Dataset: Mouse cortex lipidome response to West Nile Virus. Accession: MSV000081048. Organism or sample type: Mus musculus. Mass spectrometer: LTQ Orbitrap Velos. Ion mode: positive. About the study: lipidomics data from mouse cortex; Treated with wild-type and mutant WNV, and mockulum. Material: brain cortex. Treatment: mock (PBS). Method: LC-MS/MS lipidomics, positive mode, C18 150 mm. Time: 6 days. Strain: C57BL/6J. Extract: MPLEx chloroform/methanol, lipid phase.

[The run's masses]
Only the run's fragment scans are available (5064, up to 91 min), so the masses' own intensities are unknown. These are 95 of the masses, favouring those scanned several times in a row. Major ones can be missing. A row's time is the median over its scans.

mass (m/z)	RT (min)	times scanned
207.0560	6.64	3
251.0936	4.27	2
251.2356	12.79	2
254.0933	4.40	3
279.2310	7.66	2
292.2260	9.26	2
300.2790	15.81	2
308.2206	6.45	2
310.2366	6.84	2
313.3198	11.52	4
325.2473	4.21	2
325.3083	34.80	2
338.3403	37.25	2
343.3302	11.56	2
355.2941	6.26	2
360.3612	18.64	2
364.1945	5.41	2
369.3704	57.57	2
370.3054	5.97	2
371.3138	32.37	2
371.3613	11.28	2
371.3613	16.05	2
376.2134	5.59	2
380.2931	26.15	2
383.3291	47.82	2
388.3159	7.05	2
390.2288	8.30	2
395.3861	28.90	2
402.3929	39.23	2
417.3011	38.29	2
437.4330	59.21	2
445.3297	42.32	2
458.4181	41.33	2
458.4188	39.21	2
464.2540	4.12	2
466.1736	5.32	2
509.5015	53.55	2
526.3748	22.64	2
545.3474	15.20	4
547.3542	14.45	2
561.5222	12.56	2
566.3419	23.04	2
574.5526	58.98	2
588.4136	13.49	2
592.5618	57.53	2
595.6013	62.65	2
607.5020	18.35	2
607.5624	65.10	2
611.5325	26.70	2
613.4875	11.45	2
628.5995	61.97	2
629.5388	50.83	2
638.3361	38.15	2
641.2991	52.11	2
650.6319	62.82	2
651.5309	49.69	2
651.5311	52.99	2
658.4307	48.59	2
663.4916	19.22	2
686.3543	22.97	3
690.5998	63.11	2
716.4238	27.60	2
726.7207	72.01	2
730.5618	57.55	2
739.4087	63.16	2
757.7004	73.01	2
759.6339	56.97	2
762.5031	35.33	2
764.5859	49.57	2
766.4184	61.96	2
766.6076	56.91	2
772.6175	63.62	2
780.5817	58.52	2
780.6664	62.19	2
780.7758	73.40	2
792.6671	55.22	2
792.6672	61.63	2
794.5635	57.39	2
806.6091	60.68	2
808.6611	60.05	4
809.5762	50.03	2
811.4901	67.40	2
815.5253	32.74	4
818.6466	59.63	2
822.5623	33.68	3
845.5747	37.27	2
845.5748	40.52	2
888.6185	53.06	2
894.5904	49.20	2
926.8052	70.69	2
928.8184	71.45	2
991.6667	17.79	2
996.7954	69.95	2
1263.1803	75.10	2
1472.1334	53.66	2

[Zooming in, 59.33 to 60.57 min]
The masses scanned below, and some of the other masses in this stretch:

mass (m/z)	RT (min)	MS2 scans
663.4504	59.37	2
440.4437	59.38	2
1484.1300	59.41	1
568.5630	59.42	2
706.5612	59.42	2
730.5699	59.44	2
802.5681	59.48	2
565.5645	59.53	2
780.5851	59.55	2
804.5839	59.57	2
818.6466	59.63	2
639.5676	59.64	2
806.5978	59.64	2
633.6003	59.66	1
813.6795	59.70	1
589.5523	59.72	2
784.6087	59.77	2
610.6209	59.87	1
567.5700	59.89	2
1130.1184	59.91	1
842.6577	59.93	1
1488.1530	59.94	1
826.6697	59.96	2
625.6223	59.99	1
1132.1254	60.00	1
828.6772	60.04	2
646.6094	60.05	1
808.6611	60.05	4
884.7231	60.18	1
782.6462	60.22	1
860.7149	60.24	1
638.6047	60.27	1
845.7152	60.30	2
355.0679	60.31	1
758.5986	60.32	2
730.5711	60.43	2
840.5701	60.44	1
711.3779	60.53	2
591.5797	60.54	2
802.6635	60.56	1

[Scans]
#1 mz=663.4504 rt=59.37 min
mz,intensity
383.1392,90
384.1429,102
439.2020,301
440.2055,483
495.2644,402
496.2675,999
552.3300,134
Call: [M+H]+ of C42H63O4P; best candidate, uncertain: Tris(2,4-di-tert-butylphenyl)phosphate, CC(C)(C)c1ccc(OP(=O)(Oc2ccc(C(C)(C)C)cc2C(C)(C)C)Oc2ccc(C(C)(C)C)cc2C(C)(C)C)c(C(C)(C)C)c1. Much of the strong signal is not assigned to this ion.

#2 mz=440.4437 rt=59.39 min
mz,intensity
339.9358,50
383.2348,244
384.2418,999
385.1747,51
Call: Best ion formula, uncertain: C28H58NO2+. Much of the strong signal is not assigned to this ion.

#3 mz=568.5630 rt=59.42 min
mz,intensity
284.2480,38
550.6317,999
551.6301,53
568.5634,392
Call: Best ion formula, uncertain: C36H74NO3+. Much of the strong signal is not assigned to this ion.

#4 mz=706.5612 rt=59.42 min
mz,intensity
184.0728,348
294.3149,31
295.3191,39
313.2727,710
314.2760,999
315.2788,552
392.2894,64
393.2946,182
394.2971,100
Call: Best ion formula, uncertain: C39H79NO7P+. The selected precursor is its M+2 isotope peak.

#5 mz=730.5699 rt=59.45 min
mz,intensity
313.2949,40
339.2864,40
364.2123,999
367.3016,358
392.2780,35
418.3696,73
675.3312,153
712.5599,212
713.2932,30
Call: Best ion formula, uncertain: C41H81NO7P+.

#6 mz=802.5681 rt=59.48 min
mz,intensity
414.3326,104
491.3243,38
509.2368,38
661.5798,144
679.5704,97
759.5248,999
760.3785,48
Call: A weak lead: PE O-40:5, C45H82NO7P, [M+Na]+. Estimated probability 0.50.
Peak formulas, by exact mass:
m/z 414.3326 C25H45NNaO2+
m/z 759.5248 C43H77NaO7P+

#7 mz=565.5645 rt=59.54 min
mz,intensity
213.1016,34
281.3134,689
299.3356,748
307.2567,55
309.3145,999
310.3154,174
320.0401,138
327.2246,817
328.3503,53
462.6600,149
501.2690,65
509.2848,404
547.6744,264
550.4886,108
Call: Composition C36H73N2O2+; not identified further. This scan alone may not settle the call. Much of the strong signal is not assigned to this ion.

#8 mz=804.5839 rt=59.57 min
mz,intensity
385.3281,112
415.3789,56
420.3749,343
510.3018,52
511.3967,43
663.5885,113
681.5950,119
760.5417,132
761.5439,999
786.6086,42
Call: Composition C47H83NO7P+; not identified further. Estimated probability 0.98. Class: Glycerophospholipids. This scan alone may not settle the call.
Peak formulas, by exact mass:
m/z 415.3789 C25H51O4+
m/z 760.5417 C45H77O7P+•
m/z 761.5439 C45H78O7P+

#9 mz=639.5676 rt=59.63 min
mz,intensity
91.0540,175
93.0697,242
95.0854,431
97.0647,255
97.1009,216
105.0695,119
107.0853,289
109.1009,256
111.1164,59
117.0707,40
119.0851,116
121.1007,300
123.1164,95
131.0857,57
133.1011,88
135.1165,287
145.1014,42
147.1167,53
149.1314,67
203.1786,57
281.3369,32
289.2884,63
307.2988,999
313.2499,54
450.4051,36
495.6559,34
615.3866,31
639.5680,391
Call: Best ion formula, uncertain: C43H75O3+.
Peak formulas, by exact mass:
m/z 91.0540 C7H7+
m/z 93.0697 C7H9+
m/z 95.0854 C7H11+
m/z 97.0647 C6H9O+
m/z 97.1009 C7H13+
m/z 105.0695 C8H9+
m/z 107.0853 C8H11+
m/z 109.1009 C8H13+
m/z 111.1164 C8H15+
m/z 119.0851 C9H11+
m/z 121.1007 C9H13+
m/z 123.1164 C9H15+
m/z 131.0857 C10H11+
m/z 133.1011 C10H13+
m/z 135.1165 C10H15+
m/z 145.1014 C11H13+
m/z 147.1167 C11H15+
m/z 149.1314 C11H17+
m/z 203.1786 C15H23+
m/z 289.2884 C21H37+
m/z 307.2988 C21H39O+
m/z 639.5680 C43H75O3+ precursor

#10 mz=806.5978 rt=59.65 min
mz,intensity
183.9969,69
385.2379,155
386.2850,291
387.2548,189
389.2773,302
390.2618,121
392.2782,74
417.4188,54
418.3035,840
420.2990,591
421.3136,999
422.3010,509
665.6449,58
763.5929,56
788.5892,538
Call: Best ion formula, uncertain: C47H85NO7P+. This scan alone may not settle the call.

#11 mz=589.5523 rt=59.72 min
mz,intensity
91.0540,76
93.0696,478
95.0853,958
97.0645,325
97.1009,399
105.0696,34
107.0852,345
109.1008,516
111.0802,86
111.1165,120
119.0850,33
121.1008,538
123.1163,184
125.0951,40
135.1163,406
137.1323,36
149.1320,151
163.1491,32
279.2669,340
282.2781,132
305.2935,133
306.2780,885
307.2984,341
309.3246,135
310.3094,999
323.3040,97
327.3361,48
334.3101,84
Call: Best ion formula, uncertain: C39H73O3+. Estimated probability 0.59.
Peak formulas, by exact mass:
m/z 91.0540 C7H7+
m/z 93.0696 C7H9+
m/z 95.0853 C7H11+
m/z 97.0645 C6H9O+
m/z 97.1009 C7H13+
m/z 107.0852 C8H11+
m/z 109.1008 C8H13+
m/z 111.0802 C7H11O+
m/z 111.1165 C8H15+
m/z 121.1008 C9H13+
m/z 123.1163 C9H15+
m/z 135.1163 C10H15+
m/z 149.1320 C11H17+
m/z 279.2669 C19H35O+
m/z 307.2984 C21H39O+

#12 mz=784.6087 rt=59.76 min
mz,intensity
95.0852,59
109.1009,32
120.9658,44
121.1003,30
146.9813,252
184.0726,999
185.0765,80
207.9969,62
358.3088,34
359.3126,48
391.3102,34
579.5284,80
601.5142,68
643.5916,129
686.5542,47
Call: Mass differences fit C2H8NO4P to 643.5916. Small ions: 95.0852 C7H11+. No formula scored well. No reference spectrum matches.

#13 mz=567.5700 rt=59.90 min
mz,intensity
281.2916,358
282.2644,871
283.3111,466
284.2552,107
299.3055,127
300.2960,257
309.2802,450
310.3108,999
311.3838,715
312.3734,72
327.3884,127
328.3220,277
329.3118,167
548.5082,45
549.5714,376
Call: Best ion formula, uncertain: C36H73N2O2+. The selected precursor is its M+2 isotope peak.

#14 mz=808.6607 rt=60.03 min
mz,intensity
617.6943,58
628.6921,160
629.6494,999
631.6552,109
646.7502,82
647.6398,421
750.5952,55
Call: Composition C48H90NO8+; not identified further. This scan alone may not settle the call.

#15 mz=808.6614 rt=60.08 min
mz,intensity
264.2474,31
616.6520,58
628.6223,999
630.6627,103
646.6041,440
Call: Likely formula C48H89NO8 ([M+H]+, ion C48H90NO8+). Estimated probability 0.90. Class: Sphingolipids. This scan alone may not settle the call.
Peak formulas, by exact mass:
m/z 628.6223 C39H82NO4+
m/z 646.6041 C46H78O+•

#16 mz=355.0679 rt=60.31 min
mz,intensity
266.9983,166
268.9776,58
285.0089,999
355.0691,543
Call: Reads as siloxane background ion. Estimated probability 0.95.

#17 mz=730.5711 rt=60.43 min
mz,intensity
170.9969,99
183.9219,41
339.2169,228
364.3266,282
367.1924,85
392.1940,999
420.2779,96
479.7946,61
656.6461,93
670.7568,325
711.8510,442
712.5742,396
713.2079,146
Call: Composition C41H81NO7P+; not identified further. This scan alone may not settle the call.

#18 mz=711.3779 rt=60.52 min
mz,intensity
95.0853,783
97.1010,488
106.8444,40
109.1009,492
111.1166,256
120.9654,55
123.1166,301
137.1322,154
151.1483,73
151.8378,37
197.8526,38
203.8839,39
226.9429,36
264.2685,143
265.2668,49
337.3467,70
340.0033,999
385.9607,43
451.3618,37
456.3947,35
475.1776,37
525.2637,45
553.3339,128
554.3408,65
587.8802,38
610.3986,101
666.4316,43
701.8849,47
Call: Small ions: 151.1483 C11H19+, 137.1322 C10H17+, 123.1166 C9H15+, 111.1166 C8H15+, 109.1009 C8H13+, 97.1010 C7H13+, 95.0853 C7H11+. No formula scored well. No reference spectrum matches.

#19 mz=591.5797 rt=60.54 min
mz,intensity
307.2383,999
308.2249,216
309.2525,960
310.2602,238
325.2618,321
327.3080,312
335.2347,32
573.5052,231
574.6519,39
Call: Composition C38H75N2O2+; not identified further. This scan alone may not settle the call.

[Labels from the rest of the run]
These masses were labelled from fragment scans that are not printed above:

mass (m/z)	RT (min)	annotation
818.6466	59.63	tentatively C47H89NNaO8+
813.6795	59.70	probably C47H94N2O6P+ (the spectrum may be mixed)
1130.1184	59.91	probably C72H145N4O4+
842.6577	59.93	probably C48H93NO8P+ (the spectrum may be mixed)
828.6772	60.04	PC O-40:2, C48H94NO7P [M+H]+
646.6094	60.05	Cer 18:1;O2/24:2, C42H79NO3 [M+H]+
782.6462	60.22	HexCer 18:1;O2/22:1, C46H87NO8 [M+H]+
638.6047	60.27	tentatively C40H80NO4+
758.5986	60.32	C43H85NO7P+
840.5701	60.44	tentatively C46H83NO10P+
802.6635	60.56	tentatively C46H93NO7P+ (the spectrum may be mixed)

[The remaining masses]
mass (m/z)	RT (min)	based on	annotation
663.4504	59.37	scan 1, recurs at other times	tentatively Tris(2,4-di-tert-butylphenyl)phosphate, C42H63O4P [M+H]+ (the spectrum may be mixed), usually a lab contaminant (perhaps background, or a peak's tail)
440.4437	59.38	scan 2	tentatively C28H58NO2+ (the spectrum may be mixed)
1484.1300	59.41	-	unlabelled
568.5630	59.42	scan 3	tentatively C36H74NO3+ (the spectrum may be mixed)
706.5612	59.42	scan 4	perhaps an isotope peak of C39H79NO7P+
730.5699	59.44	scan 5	tentatively C41H81NO7P+
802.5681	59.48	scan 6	tentatively PE O-40:5, C45H82NO7P [M+Na]+
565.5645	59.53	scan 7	probably C36H73N2O2+ (the spectrum may be mixed)
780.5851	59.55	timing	probably [M+H]+ of the molecule that gives 802.5681 (tentatively PE O-40:5)
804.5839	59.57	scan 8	probably C47H83NO7P+
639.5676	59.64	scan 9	tentatively C43H75O3+
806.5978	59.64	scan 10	tentatively C47H85NO7P+
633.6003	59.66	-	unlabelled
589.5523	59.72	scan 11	tentatively C39H73O3+
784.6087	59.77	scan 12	unlabelled
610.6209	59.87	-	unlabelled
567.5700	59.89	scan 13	perhaps an isotope peak of C36H73N2O2+
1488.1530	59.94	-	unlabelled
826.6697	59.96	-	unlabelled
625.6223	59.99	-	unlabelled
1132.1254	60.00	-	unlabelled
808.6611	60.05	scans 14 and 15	probably C48H89NO8 [M+H]+
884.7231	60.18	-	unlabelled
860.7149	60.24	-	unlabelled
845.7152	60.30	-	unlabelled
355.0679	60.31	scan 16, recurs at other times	probably a siloxane background ion (perhaps background, or a peak's tail)
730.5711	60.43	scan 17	probably C41H81NO7P+
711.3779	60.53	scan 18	unlabelled
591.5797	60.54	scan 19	probably C38H75N2O2+

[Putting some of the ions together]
- At 59.48 min, 2 masses probably come from one molecule, tentatively PE O-40:5 (C45H82NO7P): 802.5681 [M+Na]+ and 780.5851 [M+H]+.